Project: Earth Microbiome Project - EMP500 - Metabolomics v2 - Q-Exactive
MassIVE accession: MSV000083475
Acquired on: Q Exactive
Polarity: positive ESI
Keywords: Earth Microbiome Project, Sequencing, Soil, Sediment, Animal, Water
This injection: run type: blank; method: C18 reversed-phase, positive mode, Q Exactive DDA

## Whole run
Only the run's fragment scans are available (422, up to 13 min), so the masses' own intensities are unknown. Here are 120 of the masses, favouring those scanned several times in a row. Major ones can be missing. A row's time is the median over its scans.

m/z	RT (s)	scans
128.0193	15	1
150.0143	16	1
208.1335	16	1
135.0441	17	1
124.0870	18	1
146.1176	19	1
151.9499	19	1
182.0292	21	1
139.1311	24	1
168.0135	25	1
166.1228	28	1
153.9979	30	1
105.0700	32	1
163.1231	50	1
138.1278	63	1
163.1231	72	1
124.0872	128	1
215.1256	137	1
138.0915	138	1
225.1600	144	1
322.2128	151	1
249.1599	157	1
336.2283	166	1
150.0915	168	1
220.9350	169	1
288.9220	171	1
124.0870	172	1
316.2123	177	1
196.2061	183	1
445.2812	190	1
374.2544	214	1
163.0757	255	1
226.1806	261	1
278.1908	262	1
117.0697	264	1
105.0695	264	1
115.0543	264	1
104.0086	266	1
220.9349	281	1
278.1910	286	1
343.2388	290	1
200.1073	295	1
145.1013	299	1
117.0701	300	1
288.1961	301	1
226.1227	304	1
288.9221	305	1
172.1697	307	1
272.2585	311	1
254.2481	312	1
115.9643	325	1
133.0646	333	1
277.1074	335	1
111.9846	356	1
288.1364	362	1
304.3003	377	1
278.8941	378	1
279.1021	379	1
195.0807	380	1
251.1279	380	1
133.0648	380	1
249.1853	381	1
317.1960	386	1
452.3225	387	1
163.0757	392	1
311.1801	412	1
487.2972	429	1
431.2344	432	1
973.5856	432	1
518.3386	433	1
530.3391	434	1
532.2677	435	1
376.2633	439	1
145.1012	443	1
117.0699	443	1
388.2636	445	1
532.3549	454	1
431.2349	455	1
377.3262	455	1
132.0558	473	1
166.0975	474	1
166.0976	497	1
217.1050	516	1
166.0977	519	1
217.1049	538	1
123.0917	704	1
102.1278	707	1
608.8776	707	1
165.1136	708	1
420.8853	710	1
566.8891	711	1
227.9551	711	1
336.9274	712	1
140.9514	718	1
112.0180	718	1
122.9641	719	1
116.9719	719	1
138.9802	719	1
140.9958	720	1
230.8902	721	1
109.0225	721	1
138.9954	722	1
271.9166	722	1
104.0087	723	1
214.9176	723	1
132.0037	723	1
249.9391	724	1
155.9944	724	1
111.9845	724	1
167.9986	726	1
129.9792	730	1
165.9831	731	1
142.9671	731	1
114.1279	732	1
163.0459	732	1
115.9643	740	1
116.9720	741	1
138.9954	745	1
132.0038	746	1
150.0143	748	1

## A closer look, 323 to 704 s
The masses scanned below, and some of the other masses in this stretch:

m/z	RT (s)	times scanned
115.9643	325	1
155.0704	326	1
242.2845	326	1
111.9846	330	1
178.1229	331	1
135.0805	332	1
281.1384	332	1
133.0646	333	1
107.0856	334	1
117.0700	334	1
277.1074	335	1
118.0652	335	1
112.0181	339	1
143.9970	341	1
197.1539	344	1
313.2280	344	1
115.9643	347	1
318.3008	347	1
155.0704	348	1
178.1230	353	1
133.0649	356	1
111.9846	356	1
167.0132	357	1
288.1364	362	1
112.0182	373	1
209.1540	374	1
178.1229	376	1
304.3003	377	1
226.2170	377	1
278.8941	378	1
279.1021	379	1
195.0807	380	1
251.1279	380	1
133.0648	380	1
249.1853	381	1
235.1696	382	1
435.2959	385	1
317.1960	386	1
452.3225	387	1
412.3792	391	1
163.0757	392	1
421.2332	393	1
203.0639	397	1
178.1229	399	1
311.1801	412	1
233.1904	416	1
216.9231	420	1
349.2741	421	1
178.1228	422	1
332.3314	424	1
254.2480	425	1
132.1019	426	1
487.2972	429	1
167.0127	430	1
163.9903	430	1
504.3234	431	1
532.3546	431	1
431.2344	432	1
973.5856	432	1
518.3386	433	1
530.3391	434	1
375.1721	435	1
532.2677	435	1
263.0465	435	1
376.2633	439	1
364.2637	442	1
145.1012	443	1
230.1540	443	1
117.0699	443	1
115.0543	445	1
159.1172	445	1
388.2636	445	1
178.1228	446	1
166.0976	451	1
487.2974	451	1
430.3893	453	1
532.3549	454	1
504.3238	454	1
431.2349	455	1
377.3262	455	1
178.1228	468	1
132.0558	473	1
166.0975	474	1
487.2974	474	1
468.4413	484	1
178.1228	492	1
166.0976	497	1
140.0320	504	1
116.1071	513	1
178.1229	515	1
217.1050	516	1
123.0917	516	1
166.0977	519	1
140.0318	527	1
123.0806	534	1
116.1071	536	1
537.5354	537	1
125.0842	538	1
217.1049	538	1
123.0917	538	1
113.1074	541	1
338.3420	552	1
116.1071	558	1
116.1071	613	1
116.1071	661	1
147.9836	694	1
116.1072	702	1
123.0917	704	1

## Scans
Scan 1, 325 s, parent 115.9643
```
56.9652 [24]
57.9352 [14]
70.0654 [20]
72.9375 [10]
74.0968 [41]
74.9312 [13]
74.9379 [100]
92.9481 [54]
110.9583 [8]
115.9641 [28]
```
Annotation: Likely inorganic or metal-containing ion.

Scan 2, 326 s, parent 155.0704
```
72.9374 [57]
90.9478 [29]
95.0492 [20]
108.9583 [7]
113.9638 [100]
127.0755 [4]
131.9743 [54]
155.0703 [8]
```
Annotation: The ion is C8H11O3+. Some main peaks are unassigned, so the spectrum may be mixed.

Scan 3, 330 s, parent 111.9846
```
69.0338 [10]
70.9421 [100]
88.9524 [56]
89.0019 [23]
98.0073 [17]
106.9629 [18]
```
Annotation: Likely inorganic or metal-containing ion.

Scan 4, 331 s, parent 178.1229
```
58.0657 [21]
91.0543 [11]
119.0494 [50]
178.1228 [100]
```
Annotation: The ion is C11H16NO+.
Chance of each structure for C11H16NO [M]+: 34% (3-formylphenyl)methyl-trimethylazanium, C[N+](C)(C)Cc1cccc(C=O)c1; 27% (2-formylphenyl)methyl-trimethylazanium, C[N+](C)(C)Cc1ccccc1C=O; 16% trimethyl(phenacyl)azanium, C[N+](C)(C)CC(=O)c1ccccc1; 4% (4-formylphenyl)methyl-trimethylazanium, C[N+](C)(C)Cc1ccc(C=O)cc1; 19% not listed
Fragment ions: 58.0657: C3H8N+; 91.0543: C7H7+ (C4H9NO lost); 119.0494: C8H7O+ (C3H9N lost); 178.1228: C11H16NO+ (precursor)

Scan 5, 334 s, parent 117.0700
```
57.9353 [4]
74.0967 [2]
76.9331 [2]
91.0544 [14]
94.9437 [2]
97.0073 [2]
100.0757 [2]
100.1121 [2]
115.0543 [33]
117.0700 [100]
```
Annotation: The ion is C9H9+.

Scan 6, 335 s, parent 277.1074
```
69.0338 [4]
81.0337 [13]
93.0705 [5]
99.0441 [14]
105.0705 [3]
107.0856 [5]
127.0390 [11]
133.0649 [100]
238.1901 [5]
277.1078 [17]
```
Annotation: The ion is C15H17O5+.
Fragment ions: 69.0338: C4H5O+; 81.0337: C5H5O+; 93.0705: C7H9+; 99.0441: C5H7O2+; 107.0856: C8H11+; 127.0390: C6H7O3+; 133.0649: C9H9O+; 277.1078: C15H17O5+ (precursor)

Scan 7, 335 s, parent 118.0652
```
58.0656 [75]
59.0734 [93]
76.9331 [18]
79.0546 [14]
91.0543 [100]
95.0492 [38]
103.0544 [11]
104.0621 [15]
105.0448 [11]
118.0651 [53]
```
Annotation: The ion is C8H8N+.

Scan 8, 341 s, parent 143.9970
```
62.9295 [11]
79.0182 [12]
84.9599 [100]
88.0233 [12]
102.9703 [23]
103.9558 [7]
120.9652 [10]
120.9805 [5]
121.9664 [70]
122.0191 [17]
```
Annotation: Likely inorganic or metal-containing ion.

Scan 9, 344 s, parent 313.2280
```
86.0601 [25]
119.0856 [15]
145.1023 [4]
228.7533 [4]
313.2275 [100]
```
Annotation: Likely formula C20H28N2O ([M+H]+, ion C20H29N2O+).
Chance of each structure for C20H28N2O [M+H]+: 20% CCCC12CN3CC(C)(CN(C1)C3c1ccc(CC)cc1)C2=O; 5% CCc1ccc(C2N3CC4(CC)CN2CC(CC)(C3)C4=O)cc1; 4% CN1C(=O)CCC2(C)C3CCC4(C)C(C#N)=CCC4C3CCC12; 71% not listed
Fragment ions: 86.0601: C4H8NO+; 119.0856: C9H11+; 313.2275: C20H29N2O+ (precursor)

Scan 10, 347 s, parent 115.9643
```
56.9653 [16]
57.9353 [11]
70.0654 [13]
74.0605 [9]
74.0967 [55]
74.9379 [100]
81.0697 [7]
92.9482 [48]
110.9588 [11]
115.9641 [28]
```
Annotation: Likely inorganic or metal-containing ion.

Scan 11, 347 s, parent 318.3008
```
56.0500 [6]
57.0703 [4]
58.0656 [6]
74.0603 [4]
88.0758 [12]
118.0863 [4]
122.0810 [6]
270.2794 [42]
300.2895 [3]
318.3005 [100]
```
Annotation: Tentatively N,N-bis(2-hydroxyethyl)tetradecan-1-amine oxide, CCCCCCCCCCCCCC[N+]([O-])(CCO)CCO or a related isomer (C18H39NO3, [M+H]+). Class: Organonitrogen compounds.
Fragment ions: 56.0500: C3H6N+; 57.0703: C4H9+; 58.0656: C3H8N+; 74.0603: C3H8NO+; 88.0758: C4H10NO+; 118.0863: C5H12NO2+; 122.0810: C4H12NO3+; 270.2794: C17H36NO+ (CH4O2 lost); 300.2895: C18H38NO2+ (H2O lost); 318.3005: C18H40NO3+ (precursor)

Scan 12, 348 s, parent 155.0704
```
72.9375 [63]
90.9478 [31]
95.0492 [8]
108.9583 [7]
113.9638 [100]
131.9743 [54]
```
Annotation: The ion is C8H11O3+. Some main peaks are unassigned, so the spectrum may be mixed.

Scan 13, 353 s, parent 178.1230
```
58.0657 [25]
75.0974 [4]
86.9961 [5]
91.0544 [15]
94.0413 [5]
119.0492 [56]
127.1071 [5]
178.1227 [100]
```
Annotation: The ion is C11H16NO+.
Chance of each structure for C11H16NO [M]+: 34% (3-formylphenyl)methyl-trimethylazanium, C[N+](C)(C)Cc1cccc(C=O)c1; 27% (2-formylphenyl)methyl-trimethylazanium, C[N+](C)(C)Cc1ccccc1C=O; 16% trimethyl(phenacyl)azanium, C[N+](C)(C)CC(=O)c1ccccc1; 4% (4-formylphenyl)methyl-trimethylazanium, C[N+](C)(C)Cc1ccc(C=O)cc1; 19% not listed
Fragment ions: 58.0657: C3H8N+; 91.0544: C7H7+ (C4H9NO lost); 119.0492: C8H7O+ (C3H9N lost); 178.1227: C11H16NO+ (precursor)

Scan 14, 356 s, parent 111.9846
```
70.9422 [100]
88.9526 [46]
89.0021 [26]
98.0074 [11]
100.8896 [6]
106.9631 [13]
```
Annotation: Likely inorganic or metal-containing ion.

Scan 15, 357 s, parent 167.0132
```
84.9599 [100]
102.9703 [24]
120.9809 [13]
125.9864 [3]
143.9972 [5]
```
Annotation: Likely inorganic or metal-containing ion.

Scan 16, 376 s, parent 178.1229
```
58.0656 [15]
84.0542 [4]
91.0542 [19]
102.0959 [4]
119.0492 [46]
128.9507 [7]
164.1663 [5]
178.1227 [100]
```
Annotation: The ion is C11H16NO+.
Chance of each structure for C11H16NO [M]+: 34% (3-formylphenyl)methyl-trimethylazanium, C[N+](C)(C)Cc1cccc(C=O)c1; 27% (2-formylphenyl)methyl-trimethylazanium, C[N+](C)(C)Cc1ccccc1C=O; 16% trimethyl(phenacyl)azanium, C[N+](C)(C)CC(=O)c1ccccc1; 4% (4-formylphenyl)methyl-trimethylazanium, C[N+](C)(C)Cc1ccc(C=O)cc1; 19% not listed
Fragment ions: 58.0656: C3H8N+; 91.0542: C7H7+ (C4H9NO lost); 119.0492: C8H7O+ (C3H9N lost); 178.1227: C11H16NO+ (precursor)

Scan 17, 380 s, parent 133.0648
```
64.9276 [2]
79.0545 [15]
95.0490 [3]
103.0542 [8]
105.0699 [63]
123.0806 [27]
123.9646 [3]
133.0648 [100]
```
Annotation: The ion is C9H9O+. Class: Benzene and substituted derivatives.
Fragment ions: 79.0545: C6H7+ (C3H2O lost); 95.0490: C6H7O+ (C3H2 lost); 103.0542: C8H7+ (CH2O lost); 105.0699: C8H9+ (CO lost); 133.0648: C9H9O+ (precursor)

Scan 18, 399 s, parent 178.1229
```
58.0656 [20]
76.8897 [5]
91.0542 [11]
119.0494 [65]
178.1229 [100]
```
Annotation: The ion is C11H16NO+. Class: Benzene and substituted derivatives.
Chance of each structure for C11H16NO [M]+: 34% (3-formylphenyl)methyl-trimethylazanium, C[N+](C)(C)Cc1cccc(C=O)c1; 27% (2-formylphenyl)methyl-trimethylazanium, C[N+](C)(C)Cc1ccccc1C=O; 16% trimethyl(phenacyl)azanium, C[N+](C)(C)CC(=O)c1ccccc1; 4% (4-formylphenyl)methyl-trimethylazanium, C[N+](C)(C)Cc1ccc(C=O)cc1; 19% not listed
Fragment ions: 58.0656: C3H8N+; 91.0542: C7H7+ (C4H9NO lost); 119.0494: C8H7O+ (C3H9N lost); 178.1229: C11H16NO+ (precursor)

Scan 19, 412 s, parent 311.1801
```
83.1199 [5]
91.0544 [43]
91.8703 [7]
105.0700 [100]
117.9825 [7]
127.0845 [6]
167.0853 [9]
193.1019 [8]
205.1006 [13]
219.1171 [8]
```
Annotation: Candidate ion formulas, none certain: C24H23+, score 0.71. If C24H23+: fragment formulas: 219.1171 C17H15+, 205.1006 C16H13+, 193.1019 C15H13+, 167.0853 C13H11+, 105.0700 C8H9+, 91.0544 C7H7+.

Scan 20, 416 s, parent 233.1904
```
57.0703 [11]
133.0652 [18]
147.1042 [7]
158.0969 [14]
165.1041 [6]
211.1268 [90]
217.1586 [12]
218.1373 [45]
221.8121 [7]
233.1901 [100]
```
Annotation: The ion is C16H25O+. This scan alone may not settle the call.

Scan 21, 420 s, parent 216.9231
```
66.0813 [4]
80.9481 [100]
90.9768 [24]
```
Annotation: Reads as salt cluster ion (C2H2O4ClNa4+). This scan alone may not settle the call.

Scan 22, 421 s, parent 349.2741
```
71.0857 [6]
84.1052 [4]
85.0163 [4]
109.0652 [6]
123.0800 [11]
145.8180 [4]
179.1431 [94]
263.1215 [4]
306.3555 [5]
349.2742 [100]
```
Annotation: Tentatively 12,15-Epoxy-13,14-dimethyleicosa-10,12,14-trienoic acid, CCCCCc1oc(C=CCCCCCCCCC(=O)O)c(C)c1C or a related isomer (C22H36O3, [M+H]+).
Chance of each structure for C22H36O3 [M+H]+: 30% 12,15-Epoxy-13,14-dimethyleicosa-10,12,14-trienoic acid, CCCCCc1oc(C=CCCCCCCCCC(=O)O)c(C)c1C; 4% 10-(4-octylfuran-3-yl)dec-8-enoic acid, CCCCCCCCc1cocc1CC=CCCCCCCC(=O)O; 66% not listed
Fragment ions: 71.0857: C5H11+; 109.0652: C7H9O+; 123.0800: C8H11O+; 179.1431: C12H19O+; 349.2742: C22H37O3+ (precursor)

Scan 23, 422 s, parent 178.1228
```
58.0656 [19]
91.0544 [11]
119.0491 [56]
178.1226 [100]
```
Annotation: The ion is C11H16NO+. Class: Benzene and substituted derivatives.
Chance of each structure for C11H16NO [M]+: 34% (3-formylphenyl)methyl-trimethylazanium, C[N+](C)(C)Cc1cccc(C=O)c1; 27% (2-formylphenyl)methyl-trimethylazanium, C[N+](C)(C)Cc1ccccc1C=O; 16% trimethyl(phenacyl)azanium, C[N+](C)(C)CC(=O)c1ccccc1; 4% (4-formylphenyl)methyl-trimethylazanium, C[N+](C)(C)Cc1ccc(C=O)cc1; 19% not listed
Fragment ions: 58.0656: C3H8N+; 91.0544: C7H7+ (C4H9NO lost); 119.0491: C8H7O+ (C3H9N lost); 178.1226: C11H16NO+ (precursor)

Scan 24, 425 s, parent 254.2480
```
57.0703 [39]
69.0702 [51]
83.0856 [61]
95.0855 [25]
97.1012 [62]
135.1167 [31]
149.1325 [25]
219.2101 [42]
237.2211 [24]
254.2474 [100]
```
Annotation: Likely formula C16H31NO ([M+H]+, ion C16H32NO+).
Fragment ions: 57.0703: C4H9+; 69.0702: C5H9+; 83.0856: C6H11+; 95.0855: C7H11+; 97.1012: C7H13+; 135.1167: C10H15+; 219.2101: C16H27+ (H2O + NH3 lost); 237.2211: C16H29O+ (NH3 lost); 254.2474: C16H32NO+ (precursor)

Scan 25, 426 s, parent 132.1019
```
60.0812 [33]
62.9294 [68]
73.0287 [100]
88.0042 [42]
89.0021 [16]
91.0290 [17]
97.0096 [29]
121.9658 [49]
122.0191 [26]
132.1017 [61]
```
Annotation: The ion is C6H14NO2+. Some main peaks are unassigned, so the spectrum may be mixed.

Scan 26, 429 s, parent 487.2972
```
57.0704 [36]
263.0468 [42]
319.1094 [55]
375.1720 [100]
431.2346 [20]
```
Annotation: [M+H]+ of C29H43O4P; best candidate, uncertain: CC(C)(C)c1cc2c(c(C(C)(C)C)c1)OP(=O)(O)Oc1c(cc(C(C)(C)C)cc1C(C)(C)C)C2. Class: Organic phosphoric acids and derivatives.
Chance of each structure for C29H43O4P [M+H]+: 54% CC(C)(C)c1cc2c(c(C(C)(C)C)c1)OP(=O)(O)Oc1c(cc(C(C)(C)C)cc1C(C)(C)C)C2; 4% CC(C)(C)c1ccc2c(C(C)(C)C)c1Cc1c(C(C)(C)C)ccc(c1C(C)(C)C)OP(=O)(O)O2; 4% COP1(=O)Oc2c(cc(C(C)(C)C)cc2C(C)(C)C)-c2cc(C(C)(C)C)cc(C(C)(C)C)c2O1; 4% CC(C)(C)c1cc2c(c(C(C)(C)C)c1)Cc1c(cc(C(C)(C)C)cc1C(C)(C)C)OP(=O)(O)O2; 34% not listed
Fragment ions: 57.0704: C4H9+; 263.0468: C13H12O4P+; 319.1094: C17H20O4P+; 375.1720: C21H28O4P+; 431.2346: C25H36O4P+ (C4H8 lost)

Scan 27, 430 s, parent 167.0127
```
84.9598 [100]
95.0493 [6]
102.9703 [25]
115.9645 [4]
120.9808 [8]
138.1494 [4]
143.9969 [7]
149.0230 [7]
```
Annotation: Reads as calcium adduct ion (CaC5H7N2O2+).

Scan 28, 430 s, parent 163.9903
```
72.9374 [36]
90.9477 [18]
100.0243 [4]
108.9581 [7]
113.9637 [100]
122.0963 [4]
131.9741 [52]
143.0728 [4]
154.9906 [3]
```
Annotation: Likely inorganic or metal-containing ion.

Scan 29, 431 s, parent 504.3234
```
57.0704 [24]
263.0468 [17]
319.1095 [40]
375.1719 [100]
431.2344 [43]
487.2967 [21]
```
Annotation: Elutes with scan 26, and together they fit one molecule, C29H43O4P, as [M+H]+ there and [M+NH4]+ here. [M+NH4]+ of C29H43O4P; best candidate, uncertain: CC(C)(C)c1cc2c(c(C(C)(C)C)c1)OP(=O)(O)Oc1c(cc(C(C)(C)C)cc1C(C)(C)C)C2.
Chance of each structure for C29H43O4P [M+NH4]+: 63% CC(C)(C)c1cc2c(c(C(C)(C)C)c1)OP(=O)(O)Oc1c(cc(C(C)(C)C)cc1C(C)(C)C)C2; 37% not listed
Fragment ions: 57.0704: C4H9+; 263.0468: C13H12O4P+; 319.1095: C17H20O4P+; 375.1719: C21H28O4P+; 431.2344: C25H36O4P+ (C4H11N lost); 487.2967: C29H44O4P+ (NH3 lost)

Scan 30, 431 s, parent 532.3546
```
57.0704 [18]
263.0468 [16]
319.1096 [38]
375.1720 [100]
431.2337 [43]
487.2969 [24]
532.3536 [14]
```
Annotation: Candidate ion formulas, none certain: C31H51NO4P+, score 0.40. Neutral losses: C2H7N to 487.2969. By mass alone: 57.0704 C4H9+.

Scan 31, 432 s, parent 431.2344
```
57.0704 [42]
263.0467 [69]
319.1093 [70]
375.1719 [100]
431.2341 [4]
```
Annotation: Tentative composition C25H36O4P+. This scan alone may not settle the call.
Fragment ions: 57.0704: C4H9+; 263.0467: C13H12O4P+; 319.1093: C17H20O4P+; 375.1719: C21H28O4P+ (C4H8 lost); 431.2341: C25H36O4P+ (precursor)

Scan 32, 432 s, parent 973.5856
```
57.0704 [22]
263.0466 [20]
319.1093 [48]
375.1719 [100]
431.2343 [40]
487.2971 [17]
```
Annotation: Appears at about the same time as scan 26, and the two masses fit one molecule, C29H43O4P, as [M+H]+ there and [2M+H]+ here. The ion is then C58H87O8P2+.
Fragment ions: 57.0704: C4H9+; 263.0466: C13H12O4P+; 319.1093: C17H20O4P+; 375.1719: C21H28O4P+; 431.2343: C25H36O4P+; 487.2971: C29H44O4P+

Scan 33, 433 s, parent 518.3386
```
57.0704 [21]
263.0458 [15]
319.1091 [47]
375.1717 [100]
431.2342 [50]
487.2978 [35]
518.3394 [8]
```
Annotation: Tentative composition C25H52NNaO6P+. What was isolated is the M+2 isotope of that ion.

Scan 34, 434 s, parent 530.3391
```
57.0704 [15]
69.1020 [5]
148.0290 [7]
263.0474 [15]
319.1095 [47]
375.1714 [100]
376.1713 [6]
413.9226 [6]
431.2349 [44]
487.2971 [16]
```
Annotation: Candidate ion formulas, none certain: C31H49NO4P+, score 0.77. The first would be C31H48NO4P as [M+H]+. If C31H49NO4P+: assigned product ions: 487.2971 C29H44O4P+, 431.2349 C25H36O4P+, 375.1714 C21H28O4P+, 319.1095 C17H20O4P+, 263.0474 C13H12O4P+, 57.0704 C4H9+.

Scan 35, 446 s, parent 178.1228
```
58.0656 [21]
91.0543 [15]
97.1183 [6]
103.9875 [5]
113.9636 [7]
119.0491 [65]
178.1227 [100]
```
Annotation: The ion is C11H16NO+.
Chance of each structure for C11H16NO [M]+: 34% (3-formylphenyl)methyl-trimethylazanium, C[N+](C)(C)Cc1cccc(C=O)c1; 27% (2-formylphenyl)methyl-trimethylazanium, C[N+](C)(C)Cc1ccccc1C=O; 16% trimethyl(phenacyl)azanium, C[N+](C)(C)CC(=O)c1ccccc1; 4% (4-formylphenyl)methyl-trimethylazanium, C[N+](C)(C)Cc1ccc(C=O)cc1; 19% not listed
Fragment ions: 58.0656: C3H8N+; 91.0543: C7H7+ (C4H9NO lost); 119.0491: C8H7O+ (C3H9N lost); 178.1227: C11H16NO+ (precursor)

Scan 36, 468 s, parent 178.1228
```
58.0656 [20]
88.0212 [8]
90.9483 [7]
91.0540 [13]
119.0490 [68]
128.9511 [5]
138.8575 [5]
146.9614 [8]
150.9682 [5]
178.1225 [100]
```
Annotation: The ion is C11H16NO+.
Chance of each structure for C11H16NO [M]+: 34% (3-formylphenyl)methyl-trimethylazanium, C[N+](C)(C)Cc1cccc(C=O)c1; 27% (2-formylphenyl)methyl-trimethylazanium, C[N+](C)(C)Cc1ccccc1C=O; 16% trimethyl(phenacyl)azanium, C[N+](C)(C)CC(=O)c1ccccc1; 4% (4-formylphenyl)methyl-trimethylazanium, C[N+](C)(C)Cc1ccc(C=O)cc1; 19% not listed
Fragment ions: 58.0656: C3H8N+; 91.0540: C7H7+ (C4H9NO lost); 119.0490: C8H7O+ (C3H9N lost); 178.1225: C11H16NO+ (precursor)

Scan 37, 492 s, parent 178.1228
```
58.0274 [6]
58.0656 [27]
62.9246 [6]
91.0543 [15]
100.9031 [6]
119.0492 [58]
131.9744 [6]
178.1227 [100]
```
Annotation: The ion is C11H16NO+.
Chance of each structure for C11H16NO [M]+: 34% (3-formylphenyl)methyl-trimethylazanium, C[N+](C)(C)Cc1cccc(C=O)c1; 27% (2-formylphenyl)methyl-trimethylazanium, C[N+](C)(C)Cc1ccccc1C=O; 16% trimethyl(phenacyl)azanium, C[N+](C)(C)CC(=O)c1ccccc1; 4% (4-formylphenyl)methyl-trimethylazanium, C[N+](C)(C)Cc1ccc(C=O)cc1; 19% not listed
Fragment ions: 58.0656: C3H8N+; 91.0543: C7H7+ (C4H9NO lost); 119.0492: C8H7O+ (C3H9N lost); 178.1227: C11H16NO+ (precursor)

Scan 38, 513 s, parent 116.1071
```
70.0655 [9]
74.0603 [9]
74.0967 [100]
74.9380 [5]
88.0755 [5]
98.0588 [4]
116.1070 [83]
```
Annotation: The ion is C6H14NO+.
Fragment ions: 70.0655: C4H8N+ (C2H6O lost); 74.0603: C3H8NO+ (C3H6 lost); 74.0967: C4H12N+ (C2H2O lost); 88.0755: C4H10NO+ (C2H4 lost); 116.1070: C6H14NO+ (precursor)

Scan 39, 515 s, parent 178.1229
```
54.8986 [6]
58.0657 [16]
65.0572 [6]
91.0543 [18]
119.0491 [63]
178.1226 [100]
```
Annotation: The ion is C11H16NO+.
Chance of each structure for C11H16NO [M]+: 34% (3-formylphenyl)methyl-trimethylazanium, C[N+](C)(C)Cc1cccc(C=O)c1; 27% (2-formylphenyl)methyl-trimethylazanium, C[N+](C)(C)Cc1ccccc1C=O; 16% trimethyl(phenacyl)azanium, C[N+](C)(C)CC(=O)c1ccccc1; 4% (4-formylphenyl)methyl-trimethylazanium, C[N+](C)(C)Cc1ccc(C=O)cc1; 19% not listed
Fragment ions: 58.0657: C3H8N+; 91.0543: C7H7+ (C4H9NO lost); 119.0491: C8H7O+ (C3H9N lost); 178.1226: C11H16NO+ (precursor)

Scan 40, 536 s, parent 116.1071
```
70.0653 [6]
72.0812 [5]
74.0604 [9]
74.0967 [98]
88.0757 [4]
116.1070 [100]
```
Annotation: The ion is C6H14NO+. Class: Carboxylic acids and derivatives.
Fragment ions: 70.0653: C4H8N+ (C2H6O lost); 72.0812: C4H10N+ (C2H4O lost); 74.0604: C3H8NO+ (C3H6 lost); 74.0967: C4H12N+ (C2H2O lost); 88.0757: C4H10NO+ (C2H4 lost); 116.1070: C6H14NO+ (precursor)

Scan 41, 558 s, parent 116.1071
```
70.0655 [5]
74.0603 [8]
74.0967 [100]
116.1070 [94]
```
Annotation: The ion is C6H14NO+.
Fragment ions: 70.0655: C4H8N+ (C2H6O lost); 74.0603: C3H8NO+ (C3H6 lost); 74.0967: C4H12N+ (C2H2O lost); 116.1070: C6H14NO+ (precursor)

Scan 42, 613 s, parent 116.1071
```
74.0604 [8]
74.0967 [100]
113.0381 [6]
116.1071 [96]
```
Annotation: The ion is C6H14NO+.
Fragment ions: 74.0604: C3H8NO+ (C3H6 lost); 74.0967: C4H12N+ (C2H2O lost); 116.1071: C6H14NO+ (precursor)

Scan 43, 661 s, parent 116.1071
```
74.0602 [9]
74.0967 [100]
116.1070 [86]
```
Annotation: The ion is C6H14NO+. Class: Carboxylic acids and derivatives.
Fragment ions: 74.0602: C3H8NO+ (C3H6 lost); 74.0967: C4H12N+ (C2H2O lost); 116.1070: C6H14NO+ (precursor)

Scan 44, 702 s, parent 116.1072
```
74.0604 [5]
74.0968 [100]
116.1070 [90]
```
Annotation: The ion is C6H14NO+. Class: Carboxylic acids and derivatives.
Fragment ions: 74.0604: C3H8NO+ (C3H6 lost); 74.0968: C4H12N+ (C2H2O lost); 116.1070: C6H14NO+ (precursor)

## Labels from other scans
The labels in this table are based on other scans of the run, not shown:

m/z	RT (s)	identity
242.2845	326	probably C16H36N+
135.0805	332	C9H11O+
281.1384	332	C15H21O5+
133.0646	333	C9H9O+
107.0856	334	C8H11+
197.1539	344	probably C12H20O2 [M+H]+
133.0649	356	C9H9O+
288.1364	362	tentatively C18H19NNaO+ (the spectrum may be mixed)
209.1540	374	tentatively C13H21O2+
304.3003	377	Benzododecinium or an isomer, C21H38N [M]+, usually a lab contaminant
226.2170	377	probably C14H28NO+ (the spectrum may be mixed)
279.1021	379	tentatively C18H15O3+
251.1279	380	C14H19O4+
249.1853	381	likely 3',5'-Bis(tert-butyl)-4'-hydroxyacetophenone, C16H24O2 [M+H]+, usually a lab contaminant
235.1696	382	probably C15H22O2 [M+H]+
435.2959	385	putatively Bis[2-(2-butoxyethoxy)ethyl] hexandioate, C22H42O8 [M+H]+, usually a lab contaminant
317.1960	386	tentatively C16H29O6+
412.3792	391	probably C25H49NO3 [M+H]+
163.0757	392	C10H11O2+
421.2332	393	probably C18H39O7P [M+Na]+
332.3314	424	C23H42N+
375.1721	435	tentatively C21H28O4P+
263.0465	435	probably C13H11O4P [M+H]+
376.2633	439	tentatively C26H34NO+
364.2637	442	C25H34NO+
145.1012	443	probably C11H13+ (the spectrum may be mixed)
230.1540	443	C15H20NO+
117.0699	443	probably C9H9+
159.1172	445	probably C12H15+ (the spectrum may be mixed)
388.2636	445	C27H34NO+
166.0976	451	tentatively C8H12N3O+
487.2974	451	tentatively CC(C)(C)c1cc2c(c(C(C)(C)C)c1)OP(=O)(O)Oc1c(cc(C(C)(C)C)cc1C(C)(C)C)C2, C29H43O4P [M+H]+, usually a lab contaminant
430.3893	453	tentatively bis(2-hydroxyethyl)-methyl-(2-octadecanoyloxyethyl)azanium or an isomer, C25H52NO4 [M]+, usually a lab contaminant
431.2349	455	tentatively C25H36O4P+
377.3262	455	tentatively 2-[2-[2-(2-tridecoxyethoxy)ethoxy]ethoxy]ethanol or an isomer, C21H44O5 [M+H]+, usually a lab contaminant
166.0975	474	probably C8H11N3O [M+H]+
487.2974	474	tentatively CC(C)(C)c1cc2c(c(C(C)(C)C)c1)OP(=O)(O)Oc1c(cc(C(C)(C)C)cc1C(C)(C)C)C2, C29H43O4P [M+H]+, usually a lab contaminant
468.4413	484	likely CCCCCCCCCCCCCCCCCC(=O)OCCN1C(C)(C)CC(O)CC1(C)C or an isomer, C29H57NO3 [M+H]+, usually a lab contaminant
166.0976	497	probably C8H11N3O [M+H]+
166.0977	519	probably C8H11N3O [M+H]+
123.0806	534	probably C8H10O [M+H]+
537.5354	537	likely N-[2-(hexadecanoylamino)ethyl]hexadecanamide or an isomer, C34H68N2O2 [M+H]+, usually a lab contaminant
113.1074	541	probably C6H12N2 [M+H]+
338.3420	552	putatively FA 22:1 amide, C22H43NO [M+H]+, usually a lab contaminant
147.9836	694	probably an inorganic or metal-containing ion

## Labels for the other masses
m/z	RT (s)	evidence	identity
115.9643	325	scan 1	probably an inorganic or metal-containing ion
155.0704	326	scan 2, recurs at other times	probably C8H11O3+ (the spectrum may be mixed) (perhaps background, or a peak's tail)
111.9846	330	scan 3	probably an inorganic or metal-containing ion
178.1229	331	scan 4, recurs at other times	C11H16NO+ (perhaps background, or a peak's tail)
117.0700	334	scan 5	probably C9H9+
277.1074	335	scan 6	C15H17O5+
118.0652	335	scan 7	probably C8H8N+
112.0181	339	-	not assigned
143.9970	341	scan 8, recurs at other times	probably an inorganic or metal-containing ion (perhaps background, or a peak's tail)
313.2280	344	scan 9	probably C20H28N2O [M+H]+
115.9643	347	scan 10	probably an inorganic or metal-containing ion
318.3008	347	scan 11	tentatively N,N-bis(2-hydroxyethyl)tetradecan-1-amine oxide or an isomer, C18H39NO3 [M+H]+, usually a lab contaminant
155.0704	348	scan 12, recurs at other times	probably C8H11O3+ (the spectrum may be mixed) (perhaps background, or a peak's tail)
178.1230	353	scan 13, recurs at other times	C11H16NO+ (perhaps background, or a peak's tail)
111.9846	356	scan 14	probably an inorganic or metal-containing ion
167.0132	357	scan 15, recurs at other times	probably an inorganic or metal-containing ion (perhaps background, or a peak's tail)
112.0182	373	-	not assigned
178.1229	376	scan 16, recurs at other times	C11H16NO+ (perhaps background, or a peak's tail)
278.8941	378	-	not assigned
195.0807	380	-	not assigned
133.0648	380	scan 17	C9H9O+
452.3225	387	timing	probably [M+NH4]+ of the molecule that gives 435.2959 (putatively Bis[2-(2-butoxyethoxy)ethyl] hexandioate), usually a lab contaminant
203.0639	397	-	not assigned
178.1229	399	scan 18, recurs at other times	C11H16NO+ (perhaps background, or a peak's tail)
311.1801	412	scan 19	not assigned
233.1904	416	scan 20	probably C16H25O+
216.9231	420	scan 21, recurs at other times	probably a salt cluster ion (perhaps background, or a peak's tail)
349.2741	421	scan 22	tentatively 12,15-Epoxy-13,14-dimethyleicosa-10,12,14-trienoic acid or an isomer, C22H36O3 [M+H]+
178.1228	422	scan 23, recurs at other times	C11H16NO+ (perhaps background, or a peak's tail)
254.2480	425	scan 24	probably C16H31NO [M+H]+
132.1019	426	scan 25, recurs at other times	probably C6H14NO2+ (the spectrum may be mixed) (perhaps background, or a peak's tail)
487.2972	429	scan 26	tentatively CC(C)(C)c1cc2c(c(C(C)(C)C)c1)OP(=O)(O)Oc1c(cc(C(C)(C)C)cc1C(C)(C)C)C2, C29H43O4P [M+H]+, usually a lab contaminant
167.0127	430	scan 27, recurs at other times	probably a calcium adduct ion (perhaps background, or a peak's tail)
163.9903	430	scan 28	probably an inorganic or metal-containing ion
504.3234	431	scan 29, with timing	probably [M+NH4]+ of the molecule that gives 487.2972 (C29H43O4P), usually a lab contaminant
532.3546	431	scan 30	not assigned
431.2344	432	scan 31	tentatively C25H36O4P+
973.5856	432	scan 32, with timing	probably [2M+H]+ of the molecule that gives 487.2972 (C29H43O4P), usually a lab contaminant
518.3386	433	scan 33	perhaps an isotope peak of C25H52NNaO6P+
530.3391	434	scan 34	not assigned
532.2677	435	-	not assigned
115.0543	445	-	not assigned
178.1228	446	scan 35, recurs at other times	C11H16NO+ (perhaps background, or a peak's tail)
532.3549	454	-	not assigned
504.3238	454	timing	probably [M+NH4]+ of the molecule that gives 487.2974 (C29H43O4P), usually a lab contaminant
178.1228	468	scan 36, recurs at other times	C11H16NO+ (perhaps background, or a peak's tail)
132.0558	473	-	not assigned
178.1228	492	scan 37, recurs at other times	C11H16NO+ (perhaps background, or a peak's tail)
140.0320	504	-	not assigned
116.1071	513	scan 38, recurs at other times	C6H14NO+ (perhaps background, or a peak's tail)
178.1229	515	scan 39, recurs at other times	C11H16NO+ (perhaps background, or a peak's tail)
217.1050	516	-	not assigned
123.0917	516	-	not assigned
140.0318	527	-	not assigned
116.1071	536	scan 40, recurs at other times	C6H14NO+ (perhaps background, or a peak's tail)
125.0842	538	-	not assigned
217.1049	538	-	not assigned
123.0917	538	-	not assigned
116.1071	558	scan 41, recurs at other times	C6H14NO+ (perhaps background, or a peak's tail)
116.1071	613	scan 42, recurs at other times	C6H14NO+ (perhaps background, or a peak's tail)
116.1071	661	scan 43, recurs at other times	C6H14NO+ (perhaps background, or a peak's tail)
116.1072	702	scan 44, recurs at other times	C6H14NO+ (perhaps background, or a peak's tail)
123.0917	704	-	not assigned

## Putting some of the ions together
- At 385 s, 2 masses probably come from one molecule, putatively Bis[2-(2-butoxyethoxy)ethyl] hexandioate (C22H42O8), usually a lab contaminant: 435.2959 [M+H]+ and 452.3225 [M+NH4]+.
- At 429 s, 3 masses probably come from one molecule, tentatively CC(C)(C)c1cc2c(c(C(C)(C)C)c1)OP(=O)(O)Oc1c(cc(C(C)(C)C)cc1C(C)(C)C)C2 (C29H43O4P), usually a lab contaminant: 487.2972 [M+H]+, 504.3234 [M+NH4]+ and 973.5856 [2M+H]+.
- At 451 s, 2 masses probably come from one molecule, tentatively CC(C)(C)c1cc2c(c(C(C)(C)C)c1)OP(=O)(O)Oc1c(cc(C(C)(C)C)cc1C(C)(C)C)C2 (C29H43O4P), usually a lab contaminant: 487.2974 [M+H]+ and 504.3238 [M+NH4]+.